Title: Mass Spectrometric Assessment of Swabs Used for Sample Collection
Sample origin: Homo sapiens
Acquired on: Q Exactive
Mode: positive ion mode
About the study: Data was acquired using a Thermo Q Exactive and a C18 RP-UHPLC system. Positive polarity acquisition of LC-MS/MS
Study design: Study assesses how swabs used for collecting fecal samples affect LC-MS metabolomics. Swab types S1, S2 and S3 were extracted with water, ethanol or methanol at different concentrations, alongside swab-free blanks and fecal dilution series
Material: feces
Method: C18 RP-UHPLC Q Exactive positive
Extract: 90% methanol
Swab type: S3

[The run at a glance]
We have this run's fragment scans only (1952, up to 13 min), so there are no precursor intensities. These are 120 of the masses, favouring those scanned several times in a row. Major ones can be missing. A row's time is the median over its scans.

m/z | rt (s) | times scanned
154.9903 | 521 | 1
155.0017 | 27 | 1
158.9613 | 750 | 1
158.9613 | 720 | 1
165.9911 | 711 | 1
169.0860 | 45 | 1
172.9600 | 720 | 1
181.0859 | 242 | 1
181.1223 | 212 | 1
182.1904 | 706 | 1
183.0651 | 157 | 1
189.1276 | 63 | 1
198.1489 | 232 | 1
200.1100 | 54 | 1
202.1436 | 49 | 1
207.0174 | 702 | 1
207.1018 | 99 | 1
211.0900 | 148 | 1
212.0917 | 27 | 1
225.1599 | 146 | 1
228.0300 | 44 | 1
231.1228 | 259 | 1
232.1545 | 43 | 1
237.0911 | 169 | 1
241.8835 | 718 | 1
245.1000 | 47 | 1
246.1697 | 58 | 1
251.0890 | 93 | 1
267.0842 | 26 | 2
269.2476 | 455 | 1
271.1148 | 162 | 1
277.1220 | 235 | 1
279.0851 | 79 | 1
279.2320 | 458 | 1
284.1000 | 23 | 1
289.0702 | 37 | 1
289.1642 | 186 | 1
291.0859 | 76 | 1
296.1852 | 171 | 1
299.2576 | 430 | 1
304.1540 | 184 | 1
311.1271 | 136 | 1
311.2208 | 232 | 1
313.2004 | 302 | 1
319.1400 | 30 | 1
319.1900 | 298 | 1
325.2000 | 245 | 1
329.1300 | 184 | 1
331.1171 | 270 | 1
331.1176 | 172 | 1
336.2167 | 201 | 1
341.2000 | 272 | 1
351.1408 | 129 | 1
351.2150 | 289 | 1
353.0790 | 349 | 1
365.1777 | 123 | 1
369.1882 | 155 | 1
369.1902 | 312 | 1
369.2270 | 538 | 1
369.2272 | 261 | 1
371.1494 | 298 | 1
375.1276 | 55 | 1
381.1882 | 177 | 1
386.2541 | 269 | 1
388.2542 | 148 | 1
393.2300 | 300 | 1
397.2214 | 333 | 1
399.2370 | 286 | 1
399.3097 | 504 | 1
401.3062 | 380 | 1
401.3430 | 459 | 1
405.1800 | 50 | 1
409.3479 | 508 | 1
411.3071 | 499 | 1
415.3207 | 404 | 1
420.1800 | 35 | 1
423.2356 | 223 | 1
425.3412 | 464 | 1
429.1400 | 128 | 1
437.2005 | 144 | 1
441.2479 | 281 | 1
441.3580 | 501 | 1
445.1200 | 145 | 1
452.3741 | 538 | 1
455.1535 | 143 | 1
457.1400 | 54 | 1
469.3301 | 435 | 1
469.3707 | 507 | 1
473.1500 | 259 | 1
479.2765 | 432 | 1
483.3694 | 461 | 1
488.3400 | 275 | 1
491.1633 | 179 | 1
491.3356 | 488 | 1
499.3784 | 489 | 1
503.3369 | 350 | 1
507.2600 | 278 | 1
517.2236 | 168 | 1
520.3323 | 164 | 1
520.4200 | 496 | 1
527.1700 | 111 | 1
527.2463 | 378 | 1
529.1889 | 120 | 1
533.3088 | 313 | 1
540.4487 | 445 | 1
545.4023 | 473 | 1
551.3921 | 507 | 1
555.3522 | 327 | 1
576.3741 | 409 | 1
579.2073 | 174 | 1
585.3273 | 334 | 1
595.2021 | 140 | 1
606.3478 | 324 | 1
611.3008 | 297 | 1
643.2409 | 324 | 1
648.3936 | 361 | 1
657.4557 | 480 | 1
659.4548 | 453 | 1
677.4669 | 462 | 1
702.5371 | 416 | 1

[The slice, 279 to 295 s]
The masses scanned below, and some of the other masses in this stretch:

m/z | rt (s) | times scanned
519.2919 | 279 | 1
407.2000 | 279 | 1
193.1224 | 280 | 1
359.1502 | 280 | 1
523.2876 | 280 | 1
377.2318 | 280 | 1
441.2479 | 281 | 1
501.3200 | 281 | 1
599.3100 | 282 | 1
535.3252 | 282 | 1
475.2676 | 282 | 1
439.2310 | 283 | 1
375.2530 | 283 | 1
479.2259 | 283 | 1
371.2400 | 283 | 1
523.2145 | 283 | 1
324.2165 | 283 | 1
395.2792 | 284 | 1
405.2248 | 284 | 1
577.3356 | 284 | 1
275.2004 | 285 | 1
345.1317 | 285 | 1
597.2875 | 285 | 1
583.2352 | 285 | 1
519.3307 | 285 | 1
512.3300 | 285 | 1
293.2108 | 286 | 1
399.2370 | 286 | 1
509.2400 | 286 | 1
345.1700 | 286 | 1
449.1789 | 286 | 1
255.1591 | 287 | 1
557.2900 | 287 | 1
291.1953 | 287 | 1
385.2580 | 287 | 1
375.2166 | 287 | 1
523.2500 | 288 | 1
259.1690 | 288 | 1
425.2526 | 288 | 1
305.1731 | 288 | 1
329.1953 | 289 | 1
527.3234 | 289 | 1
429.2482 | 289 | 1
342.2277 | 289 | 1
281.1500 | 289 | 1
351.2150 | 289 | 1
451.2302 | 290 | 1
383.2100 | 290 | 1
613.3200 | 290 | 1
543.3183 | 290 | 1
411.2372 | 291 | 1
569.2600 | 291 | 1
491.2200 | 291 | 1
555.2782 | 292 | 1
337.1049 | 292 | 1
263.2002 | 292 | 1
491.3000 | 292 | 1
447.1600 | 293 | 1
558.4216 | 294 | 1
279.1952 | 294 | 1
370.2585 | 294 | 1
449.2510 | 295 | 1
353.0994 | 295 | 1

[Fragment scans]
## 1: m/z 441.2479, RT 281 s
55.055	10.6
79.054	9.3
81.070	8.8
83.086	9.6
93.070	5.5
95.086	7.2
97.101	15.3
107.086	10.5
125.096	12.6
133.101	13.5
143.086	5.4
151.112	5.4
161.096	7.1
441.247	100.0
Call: Tentative formulas, best first: C23H37O8+, score 0.84. Assuming C23H37O8+: peaks explained: 161.096 C11H13O+, 151.112 C10H15O+, 143.086 C11H11+, 107.086 C8H11+, 97.101 C7H13+, 95.086 C7H11+, 93.070 C7H9+, 83.086 C6H11+, 81.070 C6H9+, 79.054 C6H7+, 55.055 C4H7+. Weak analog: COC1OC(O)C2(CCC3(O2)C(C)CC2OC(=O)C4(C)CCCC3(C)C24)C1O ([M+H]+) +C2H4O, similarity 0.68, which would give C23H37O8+.

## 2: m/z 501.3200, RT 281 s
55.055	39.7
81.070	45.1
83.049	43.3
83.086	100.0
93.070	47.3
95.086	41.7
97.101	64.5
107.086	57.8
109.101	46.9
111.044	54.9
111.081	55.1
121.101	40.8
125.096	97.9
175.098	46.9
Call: Best ion formula, uncertain: C30H45O6+.
Annotated peaks:
175.098 = C8H15O4+
111.081 = C7H11O+
111.044 = C6H7O2+
109.101 = C8H13+
107.086 = C8H11+
97.101 = C7H13+
95.086 = C7H11+
93.070 = C7H9+
83.086 = C6H11+
83.049 = C5H7O+
81.070 = C6H9+
55.055 = C4H7+

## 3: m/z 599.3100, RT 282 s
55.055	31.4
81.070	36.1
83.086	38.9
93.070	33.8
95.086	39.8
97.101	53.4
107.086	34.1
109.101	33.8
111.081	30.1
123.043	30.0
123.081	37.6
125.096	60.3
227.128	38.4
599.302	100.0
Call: By mass alone: 123.081 C8H11O+, 111.081 C7H11O+, 109.101 C8H13+, 107.086 C8H11+, 97.101 C7H13+, 95.086 C7H11+, 93.070 C7H9+, 83.086 C6H11+, 81.070 C6H9+, 55.055 C4H7+.

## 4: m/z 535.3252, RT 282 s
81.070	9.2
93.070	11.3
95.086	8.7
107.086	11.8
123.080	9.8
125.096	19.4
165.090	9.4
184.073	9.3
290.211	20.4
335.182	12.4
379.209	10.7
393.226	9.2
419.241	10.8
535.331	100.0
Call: By mass alone: 123.080 C8H11O+, 107.086 C8H11+, 95.086 C7H11+, 93.070 C7H9+, 81.070 C6H9+.

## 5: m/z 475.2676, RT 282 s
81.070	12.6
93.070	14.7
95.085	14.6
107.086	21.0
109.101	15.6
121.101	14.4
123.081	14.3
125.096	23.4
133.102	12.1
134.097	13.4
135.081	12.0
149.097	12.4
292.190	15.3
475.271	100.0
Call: Best ion formula, uncertain: C27H39O7+. A better scan would help confirm this.
Annotated peaks:
475.271 = C27H39O7+ precursor
149.097 = C10H13O+
135.081 = C9H11O+
123.081 = C8H11O+
109.101 = C8H13+
107.086 = C8H11+
95.085 = C7H11+
93.070 = C7H9+
81.070 = C6H9+

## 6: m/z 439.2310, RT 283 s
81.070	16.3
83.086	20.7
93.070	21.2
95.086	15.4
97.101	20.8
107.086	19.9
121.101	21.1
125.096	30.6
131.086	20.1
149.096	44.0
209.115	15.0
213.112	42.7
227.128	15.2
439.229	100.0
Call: By mass alone: 149.096 C10H13O+, 131.086 C10H11+, 107.086 C8H11+, 97.101 C7H13+, 95.086 C7H11+, 93.070 C7H9+, 83.086 C6H11+, 81.070 C6H9+.

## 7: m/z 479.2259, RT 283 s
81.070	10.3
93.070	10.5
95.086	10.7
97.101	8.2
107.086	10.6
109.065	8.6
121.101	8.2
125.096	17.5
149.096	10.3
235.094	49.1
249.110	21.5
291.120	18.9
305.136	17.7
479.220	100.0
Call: By mass alone: 149.096 C10H13O+, 109.065 C7H9O+, 107.086 C8H11+, 97.101 C7H13+, 95.086 C7H11+, 93.070 C7H9+, 81.070 C6H9+. Tentative formulas, best first: C23H36NaO9+, score 0.15.

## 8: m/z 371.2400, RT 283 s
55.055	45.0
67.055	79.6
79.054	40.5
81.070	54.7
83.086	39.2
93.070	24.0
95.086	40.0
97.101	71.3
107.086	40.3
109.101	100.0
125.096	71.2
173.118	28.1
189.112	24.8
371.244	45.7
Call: By mass alone: 173.118 C9H17O3+, 109.101 C8H13+, 107.086 C8H11+, 97.101 C7H13+, 95.086 C7H11+, 93.070 C7H9+, 83.086 C6H11+, 81.070 C6H9+, 79.054 C6H7+, 67.055 C5H7+, 55.055 C4H7+. Tentative formulas, best first: C18H36NaO6+, score 0.10.

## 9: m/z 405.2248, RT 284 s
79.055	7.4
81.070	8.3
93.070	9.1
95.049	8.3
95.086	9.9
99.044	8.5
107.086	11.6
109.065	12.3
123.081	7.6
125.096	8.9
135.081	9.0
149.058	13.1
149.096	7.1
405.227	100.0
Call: By mass alone: 149.096 C10H13O+, 135.081 C9H11O+, 123.081 C8H11O+, 109.065 C7H9O+, 107.086 C8H11+, 99.044 C5H7O2+, 95.086 C7H11+, 95.049 C6H7O+, 93.070 C7H9+, 81.070 C6H9+, 79.055 C6H7+.

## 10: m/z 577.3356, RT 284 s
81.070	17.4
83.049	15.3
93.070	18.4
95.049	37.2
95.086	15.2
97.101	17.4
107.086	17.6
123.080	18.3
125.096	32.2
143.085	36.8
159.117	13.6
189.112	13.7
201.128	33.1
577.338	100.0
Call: By mass alone: 159.117 C12H15+, 143.085 C11H11+, 123.080 C8H11O+, 107.086 C8H11+, 97.101 C7H13+, 95.086 C7H11+, 95.049 C6H7O+, 93.070 C7H9+, 83.049 C5H7O+, 81.070 C6H9+. Tentative formulas, best first: C32H49O9+, score 0.44. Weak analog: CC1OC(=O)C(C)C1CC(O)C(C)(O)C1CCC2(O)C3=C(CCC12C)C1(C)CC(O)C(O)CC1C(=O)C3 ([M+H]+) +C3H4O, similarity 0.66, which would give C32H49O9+.

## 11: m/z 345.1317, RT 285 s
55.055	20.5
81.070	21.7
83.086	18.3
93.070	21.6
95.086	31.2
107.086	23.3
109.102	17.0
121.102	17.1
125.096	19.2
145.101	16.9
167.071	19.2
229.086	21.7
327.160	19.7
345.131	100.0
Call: By mass alone: 167.071 C9H11O3+, 145.101 C11H13+, 109.102 C8H13+, 107.086 C8H11+, 95.086 C7H11+, 93.070 C7H9+, 83.086 C6H11+, 81.070 C6H9+, 55.055 C4H7+. Tentative formulas, best first: C19H21O6+, score 0.27.

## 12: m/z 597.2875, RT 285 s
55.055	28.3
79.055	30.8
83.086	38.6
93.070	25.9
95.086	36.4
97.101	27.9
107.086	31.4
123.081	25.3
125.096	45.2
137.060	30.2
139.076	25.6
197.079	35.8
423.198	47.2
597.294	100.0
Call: By mass alone: 137.060 C8H9O2+, 123.081 C8H11O+, 107.086 C8H11+, 97.101 C7H13+, 95.086 C7H11+, 93.070 C7H9+, 83.086 C6H11+, 79.055 C6H7+, 55.055 C4H7+. Tentative formulas, best first: C28H46NaO12+, score 0.33.

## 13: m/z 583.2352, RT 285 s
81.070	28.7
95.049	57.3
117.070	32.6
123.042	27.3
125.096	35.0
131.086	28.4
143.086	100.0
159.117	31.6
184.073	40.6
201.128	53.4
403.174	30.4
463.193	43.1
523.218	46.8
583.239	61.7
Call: Mass differences fit C6H12O6 to 403.174. By mass alone: 159.117 C12H15+, 143.086 C11H11+, 131.086 C10H11+, 117.070 C9H9+, 95.049 C6H7O+, 81.070 C6H9+.

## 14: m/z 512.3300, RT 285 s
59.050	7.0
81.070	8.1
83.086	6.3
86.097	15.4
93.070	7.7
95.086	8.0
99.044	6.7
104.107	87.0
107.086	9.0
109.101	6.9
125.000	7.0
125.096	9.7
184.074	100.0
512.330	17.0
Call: By mass alone: 109.101 C8H13+, 107.086 C8H11+, 104.107 C5H14NO+, 99.044 C5H7O2+, 95.086 C7H11+, 93.070 C7H9+, 86.097 C5H12N+, 83.086 C6H11+, 81.070 C6H9+, 59.050 C3H7O+.

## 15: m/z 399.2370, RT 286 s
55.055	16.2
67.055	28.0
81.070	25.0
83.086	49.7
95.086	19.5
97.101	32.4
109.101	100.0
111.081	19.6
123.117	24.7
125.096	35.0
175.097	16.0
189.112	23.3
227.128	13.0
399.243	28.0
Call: Tentative formulas, best first: C21H35O7+, score 0.85. Assuming C21H35O7+: assigned product ions: 227.128 C12H19O4+, 189.112 C9H17O4+, 175.097 C8H15O4+, 123.117 C9H15+, 111.081 C7H11O+, 109.101 C8H13+, 97.101 C7H13+, 95.086 C7H11+, 83.086 C6H11+, 81.070 C6H9+, 67.055 C5H7+, 55.055 C4H7+.

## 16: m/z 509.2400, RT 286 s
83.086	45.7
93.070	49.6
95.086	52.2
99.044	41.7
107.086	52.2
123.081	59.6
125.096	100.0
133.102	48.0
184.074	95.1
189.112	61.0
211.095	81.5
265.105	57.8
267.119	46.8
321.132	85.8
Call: By mass alone: 123.081 C8H11O+, 107.086 C8H11+, 99.044 C5H7O2+, 95.086 C7H11+, 93.070 C7H9+, 83.086 C6H11+.

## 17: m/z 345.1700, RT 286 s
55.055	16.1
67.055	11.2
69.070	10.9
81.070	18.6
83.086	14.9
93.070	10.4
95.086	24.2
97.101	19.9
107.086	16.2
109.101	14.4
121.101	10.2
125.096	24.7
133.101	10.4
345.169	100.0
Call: Best ion formula, uncertain: C20H25O5+. The call may need more than this one scan.
Annotated peaks:
345.169 = C20H25O5+ precursor
109.101 = C8H13+
107.086 = C8H11+
97.101 = C7H13+
95.086 = C7H11+
93.070 = C7H9+
83.086 = C6H11+
81.070 = C6H9+
69.070 = C5H9+
67.055 = C5H7+
55.055 = C4H7+

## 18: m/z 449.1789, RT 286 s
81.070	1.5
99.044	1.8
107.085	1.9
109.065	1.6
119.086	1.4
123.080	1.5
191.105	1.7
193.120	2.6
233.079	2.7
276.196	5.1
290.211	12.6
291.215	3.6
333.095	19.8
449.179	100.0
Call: Best ion formula, uncertain: C21H30NaO9+. Another ion of the same compound would help confirm this.
Annotated peaks:
449.179 = C21H30NaO9+ precursor
333.095 = C15H18NaO7+
233.079 = C11H14NaO4+
193.120 = C10H18NaO2+
191.105 = C10H16NaO2+
123.080 = C8H11O+
119.086 = C9H11+
109.065 = C7H9O+
107.085 = C8H11+
99.044 = C5H7O2+
81.070 = C6H9+

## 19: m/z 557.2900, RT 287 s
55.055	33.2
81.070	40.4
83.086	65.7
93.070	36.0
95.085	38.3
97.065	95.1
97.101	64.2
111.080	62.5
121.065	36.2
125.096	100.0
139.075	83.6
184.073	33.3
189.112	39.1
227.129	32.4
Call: Tentative formulas, best first: C35H41O6+, score 0.60. Assuming C35H41O6+: assigned ions: 227.129 C12H19O4+, 189.112 C9H17O4+, 139.075 C8H11O2+, 121.065 C8H9O+, 111.080 C7H11O+, 97.101 C7H13+, 97.065 C6H9O+, 95.085 C7H11+, 93.070 C7H9+, 83.086 C6H11+, 81.070 C6H9+, 55.055 C4H7+.

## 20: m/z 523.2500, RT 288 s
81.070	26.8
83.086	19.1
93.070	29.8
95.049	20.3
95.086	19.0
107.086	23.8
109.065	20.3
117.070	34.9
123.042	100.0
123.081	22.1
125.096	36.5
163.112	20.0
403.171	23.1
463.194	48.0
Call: By mass alone: 163.112 C11H15O+, 123.081 C8H11O+, 117.070 C9H9+, 109.065 C7H9O+, 107.086 C8H11+, 95.086 C7H11+, 95.049 C6H7O+, 93.070 C7H9+, 83.086 C6H11+, 81.070 C6H9+.

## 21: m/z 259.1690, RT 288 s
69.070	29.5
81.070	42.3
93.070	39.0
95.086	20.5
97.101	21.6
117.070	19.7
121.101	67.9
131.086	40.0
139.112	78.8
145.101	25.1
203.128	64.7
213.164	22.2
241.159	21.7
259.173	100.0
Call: Mass differences fit H2O to 241.159, CH2O2 to 213.164. By mass alone: 145.101 C11H13+, 139.112 C9H15O+, 131.086 C10H11+, 117.070 C9H9+, 97.101 C7H13+, 95.086 C7H11+, 93.070 C7H9+, 81.070 C6H9+, 69.070 C5H9+.

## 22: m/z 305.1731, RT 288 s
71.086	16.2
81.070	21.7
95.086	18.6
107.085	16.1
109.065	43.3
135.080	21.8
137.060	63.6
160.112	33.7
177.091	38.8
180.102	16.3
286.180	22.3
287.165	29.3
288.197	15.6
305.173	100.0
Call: By mass alone: 160.112 C11H14N+, 135.080 C9H11O+, 109.065 C7H9O+, 107.085 C8H11+, 95.086 C7H11+, 81.070 C6H9+, 71.086 C5H11+. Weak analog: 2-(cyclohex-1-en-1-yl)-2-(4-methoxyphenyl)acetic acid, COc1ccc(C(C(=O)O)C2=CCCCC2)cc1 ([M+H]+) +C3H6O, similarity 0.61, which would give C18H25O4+.

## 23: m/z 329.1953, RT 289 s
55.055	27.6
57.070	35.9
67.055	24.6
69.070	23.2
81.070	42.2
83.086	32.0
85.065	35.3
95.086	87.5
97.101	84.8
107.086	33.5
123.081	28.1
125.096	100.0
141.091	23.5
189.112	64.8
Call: C17H29O6+; most likely C17H28O6 as [M+H]+. No structure assigned.
Annotated peaks:
189.112 = C9H17O4+
141.091 = C8H13O2+
123.081 = C8H11O+
107.086 = C8H11+
97.101 = C7H13+
95.086 = C7H11+
85.065 = C5H9O+
83.086 = C6H11+
81.070 = C6H9+
69.070 = C5H9+
67.055 = C5H7+
57.070 = C4H9+
55.055 = C4H7+

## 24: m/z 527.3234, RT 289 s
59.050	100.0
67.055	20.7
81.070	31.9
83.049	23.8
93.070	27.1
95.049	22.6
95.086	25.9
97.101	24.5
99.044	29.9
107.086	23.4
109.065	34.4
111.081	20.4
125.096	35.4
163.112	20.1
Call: C28H47O9+; most likely C28H46O9 as [M+H]+. No structure assigned.
Annotated peaks:
163.112 = C11H15O+
111.081 = C7H11O+
109.065 = C7H9O+
107.086 = C8H11+
99.044 = C5H7O2+
97.101 = C7H13+
95.086 = C7H11+
95.049 = C6H7O+
93.070 = C7H9+
83.049 = C5H7O+
81.070 = C6H9+
67.055 = C5H7+
59.050 = C3H7O+

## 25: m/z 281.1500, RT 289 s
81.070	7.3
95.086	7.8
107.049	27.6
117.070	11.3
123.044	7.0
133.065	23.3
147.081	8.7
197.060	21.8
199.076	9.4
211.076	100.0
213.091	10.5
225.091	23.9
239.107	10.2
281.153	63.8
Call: Best ion formula, uncertain: C17H22NaO2+. Another ion of the same compound would help confirm this. Much of the strong signal is not assigned to this ion.

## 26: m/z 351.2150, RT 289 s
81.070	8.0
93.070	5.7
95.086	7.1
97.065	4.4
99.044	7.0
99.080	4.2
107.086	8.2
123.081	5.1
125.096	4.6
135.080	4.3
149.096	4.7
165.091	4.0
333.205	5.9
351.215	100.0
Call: Best ion formula, uncertain: C18H32NaO5+.
Annotated peaks:
351.215 = C18H32NaO5+ precursor
333.205 = C18H30NaO4+ (H2O lost)
165.091 = C10H13O2+
149.096 = C10H13O+
135.080 = C9H11O+
123.081 = C8H11O+
107.086 = C8H11+
99.080 = C6H11O+
99.044 = C5H7O2+
97.065 = C6H9O+
95.086 = C7H11+
93.070 = C7H9+
81.070 = C6H9+

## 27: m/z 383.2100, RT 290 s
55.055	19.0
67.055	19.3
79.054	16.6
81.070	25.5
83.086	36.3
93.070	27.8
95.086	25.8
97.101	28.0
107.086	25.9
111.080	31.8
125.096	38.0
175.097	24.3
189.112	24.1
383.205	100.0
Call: Tentative formulas, best first: C17H35O7S+, score 0.81. Top candidate: [M+H]+ of C17H34O7S. Assuming C17H35O7S+: peaks explained: 189.112 C9H17O4+, 175.097 C8H15O4+, 111.080 C7H11O+, 107.086 C8H11+, 97.101 C7H13+, 95.086 C7H11+, 93.070 C7H9+, 83.086 C6H11+, 81.070 C6H9+, 79.054 C6H7+, 67.055 C5H7+, 55.055 C4H7+.

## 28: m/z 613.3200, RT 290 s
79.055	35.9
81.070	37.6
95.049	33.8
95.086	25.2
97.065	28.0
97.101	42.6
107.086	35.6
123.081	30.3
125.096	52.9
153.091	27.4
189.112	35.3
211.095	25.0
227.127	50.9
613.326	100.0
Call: By mass alone: 123.081 C8H11O+, 107.086 C8H11+, 97.101 C7H13+, 97.065 C6H9O+, 95.086 C7H11+, 95.049 C6H7O+, 81.070 C6H9+, 79.055 C6H7+.

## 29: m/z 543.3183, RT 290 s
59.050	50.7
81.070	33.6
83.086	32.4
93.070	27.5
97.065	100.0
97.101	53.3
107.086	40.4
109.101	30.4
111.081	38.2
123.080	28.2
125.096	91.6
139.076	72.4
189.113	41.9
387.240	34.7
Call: By mass alone: 123.080 C8H11O+, 111.081 C7H11O+, 109.101 C8H13+, 107.086 C8H11+, 97.101 C7H13+, 97.065 C6H9O+, 93.070 C7H9+, 83.086 C6H11+, 81.070 C6H9+, 59.050 C3H7O+. Tentative formulas, best first: C28H47O10+, score 0.23; C27H48N2O7P+, score 0.11.

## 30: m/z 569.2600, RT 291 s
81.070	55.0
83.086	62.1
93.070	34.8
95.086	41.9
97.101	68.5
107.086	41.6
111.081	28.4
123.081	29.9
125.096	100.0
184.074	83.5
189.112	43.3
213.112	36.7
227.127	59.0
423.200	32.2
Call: Tentative formulas, best first: C28H41O12+, score 0.64. Top candidate: [M+H]+ of C28H40O12. Assuming C28H41O12+: assigned ions: 423.200 C22H31O8+, 227.127 C12H19O4+, 213.112 C11H17O4+, 189.112 C9H17O4+, 123.081 C8H11O+, 111.081 C7H11O+, 107.086 C8H11+, 97.101 C7H13+, 95.086 C7H11+, 93.070 C7H9+, 83.086 C6H11+, 81.070 C6H9+.

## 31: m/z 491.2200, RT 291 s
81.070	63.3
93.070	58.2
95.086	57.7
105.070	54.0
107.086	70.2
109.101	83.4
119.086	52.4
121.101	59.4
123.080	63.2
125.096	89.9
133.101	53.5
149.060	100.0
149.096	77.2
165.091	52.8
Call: By mass alone: 149.096 C10H13O+, 123.080 C8H11O+, 119.086 C9H11+, 109.101 C8H13+, 107.086 C8H11+, 105.070 C8H9+, 95.086 C7H11+, 93.070 C7H9+, 81.070 C6H9+. Tentative formulas, best first: C33H31O4+, score 0.19.

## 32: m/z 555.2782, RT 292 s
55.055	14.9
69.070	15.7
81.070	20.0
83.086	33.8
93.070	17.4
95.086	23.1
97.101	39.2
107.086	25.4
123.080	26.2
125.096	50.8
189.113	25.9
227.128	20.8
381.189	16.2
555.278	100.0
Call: By mass alone: 123.080 C8H11O+, 107.086 C8H11+, 97.101 C7H13+, 95.086 C7H11+, 93.070 C7H9+, 83.086 C6H11+, 81.070 C6H9+, 69.070 C5H9+, 55.055 C4H7+. Tentative formulas, best first: C26H44NaO11+, score 0.17.

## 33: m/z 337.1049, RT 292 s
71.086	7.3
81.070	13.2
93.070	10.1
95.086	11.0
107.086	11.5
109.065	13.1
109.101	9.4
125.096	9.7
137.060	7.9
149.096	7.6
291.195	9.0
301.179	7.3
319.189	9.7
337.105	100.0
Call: Best ion formula, uncertain: C18H18NaO5+. The call may need more than this one scan.
Annotated peaks:
337.105 = C18H18NaO5+ precursor
149.096 = C10H13O+
137.060 = C8H9O2+
109.101 = C8H13+
109.065 = C7H9O+
107.086 = C8H11+
95.086 = C7H11+
93.070 = C7H9+
81.070 = C6H9+
71.086 = C5H11+

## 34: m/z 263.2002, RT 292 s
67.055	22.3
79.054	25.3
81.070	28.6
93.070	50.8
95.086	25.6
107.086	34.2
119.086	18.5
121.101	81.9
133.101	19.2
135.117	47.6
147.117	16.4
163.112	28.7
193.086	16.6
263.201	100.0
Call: A weak lead: FA 17:3;O, C17H28O3, [M+H-H2O]+.
Annotated peaks:
263.201 = C17H27O2+ precursor
163.112 = C11H15O+
147.117 = C11H15+
135.117 = C10H15+
119.086 = C9H11+
107.086 = C8H11+
95.086 = C7H11+
93.070 = C7H9+
81.070 = C6H9+
79.054 = C6H7+
67.055 = C5H7+

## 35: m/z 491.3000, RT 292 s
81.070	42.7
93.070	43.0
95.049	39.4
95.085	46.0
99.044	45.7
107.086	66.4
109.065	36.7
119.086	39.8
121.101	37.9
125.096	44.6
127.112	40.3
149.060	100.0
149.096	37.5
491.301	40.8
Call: Best ion formula, uncertain: C28H43O7+. The call may need more than this one scan.
Annotated peaks:
491.301 = C28H43O7+ precursor
149.096 = C10H13O+
149.060 = C9H9O2+
127.112 = C8H15O+
119.086 = C9H11+
109.065 = C7H9O+
107.086 = C8H11+
99.044 = C5H7O2+
95.085 = C7H11+
95.049 = C6H7O+
93.070 = C7H9+
81.070 = C6H9+

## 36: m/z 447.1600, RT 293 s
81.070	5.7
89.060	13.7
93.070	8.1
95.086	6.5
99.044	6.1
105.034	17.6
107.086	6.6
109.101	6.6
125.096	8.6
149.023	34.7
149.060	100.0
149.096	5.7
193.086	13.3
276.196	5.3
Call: Tentative formulas, best first: C18H27N2O11+, score 0.59; C24H29Cl2N2O2+, score 0.24; C30H23O4+, score 0.12. Top candidate: [M+H]+ of C18H26N2O11. Assuming C18H27N2O11+: peaks explained: 193.086 C11H13O3+, 149.096 C10H13O+, 149.060 C9H9O2+, 149.023 C8H5O3+, 109.101 C8H13+, 107.086 C8H11+, 105.034 C7H5O+, 99.044 C5H7O2+, 95.086 C7H11+, 93.070 C7H9+, 89.060 C4H9O2+, 81.070 C6H9+.

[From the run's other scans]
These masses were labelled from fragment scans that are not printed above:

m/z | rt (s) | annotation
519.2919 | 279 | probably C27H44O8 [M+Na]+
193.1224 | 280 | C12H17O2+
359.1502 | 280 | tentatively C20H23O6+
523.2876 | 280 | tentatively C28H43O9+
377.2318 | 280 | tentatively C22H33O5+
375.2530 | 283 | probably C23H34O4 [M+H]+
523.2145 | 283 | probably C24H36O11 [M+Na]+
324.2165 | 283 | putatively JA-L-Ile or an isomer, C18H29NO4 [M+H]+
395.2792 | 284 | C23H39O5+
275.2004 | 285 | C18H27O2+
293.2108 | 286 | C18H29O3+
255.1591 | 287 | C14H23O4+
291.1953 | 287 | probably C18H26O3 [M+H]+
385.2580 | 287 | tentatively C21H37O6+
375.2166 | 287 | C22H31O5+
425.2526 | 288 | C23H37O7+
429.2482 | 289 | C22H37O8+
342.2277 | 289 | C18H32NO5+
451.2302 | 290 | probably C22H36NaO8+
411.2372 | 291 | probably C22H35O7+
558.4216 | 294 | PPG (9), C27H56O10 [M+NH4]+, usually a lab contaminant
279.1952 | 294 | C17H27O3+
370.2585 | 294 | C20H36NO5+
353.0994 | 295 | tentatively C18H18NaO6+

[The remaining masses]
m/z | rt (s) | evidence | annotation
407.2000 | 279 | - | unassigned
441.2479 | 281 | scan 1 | unassigned
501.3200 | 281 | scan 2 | tentatively C30H45O6+
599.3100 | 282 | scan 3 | unassigned
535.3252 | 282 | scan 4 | unassigned
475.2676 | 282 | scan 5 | tentatively C27H39O7+
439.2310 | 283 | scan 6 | unassigned
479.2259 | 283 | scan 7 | unassigned
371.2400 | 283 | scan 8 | unassigned
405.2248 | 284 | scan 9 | unassigned
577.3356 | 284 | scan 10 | unassigned
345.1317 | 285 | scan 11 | unassigned
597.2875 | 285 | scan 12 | unassigned
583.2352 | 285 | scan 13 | unassigned
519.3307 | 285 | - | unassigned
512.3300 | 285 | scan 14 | unassigned
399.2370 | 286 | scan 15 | unassigned
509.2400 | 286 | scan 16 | unassigned
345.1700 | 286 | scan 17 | tentatively C20H25O5+
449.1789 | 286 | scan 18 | tentatively C21H30NaO9+
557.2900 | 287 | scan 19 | unassigned
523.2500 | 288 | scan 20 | unassigned
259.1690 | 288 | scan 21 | unassigned
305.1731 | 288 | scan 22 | unassigned
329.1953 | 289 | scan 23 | probably C17H28O6 [M+H]+
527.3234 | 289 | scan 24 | probably C28H46O9 [M+H]+
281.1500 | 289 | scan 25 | tentatively C17H22NaO2+ (the spectrum may be mixed)
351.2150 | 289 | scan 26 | tentatively C18H32NaO5+
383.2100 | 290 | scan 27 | unassigned
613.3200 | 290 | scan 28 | unassigned
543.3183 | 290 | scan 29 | unassigned
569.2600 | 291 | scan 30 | unassigned
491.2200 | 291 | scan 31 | unassigned
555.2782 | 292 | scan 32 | unassigned
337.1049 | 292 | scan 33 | tentatively C18H18NaO5+
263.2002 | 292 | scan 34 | tentatively FA 17:3;O, C17H28O3 [M+H-H2O]+
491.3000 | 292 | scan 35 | tentatively C28H43O7+
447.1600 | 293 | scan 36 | unassigned
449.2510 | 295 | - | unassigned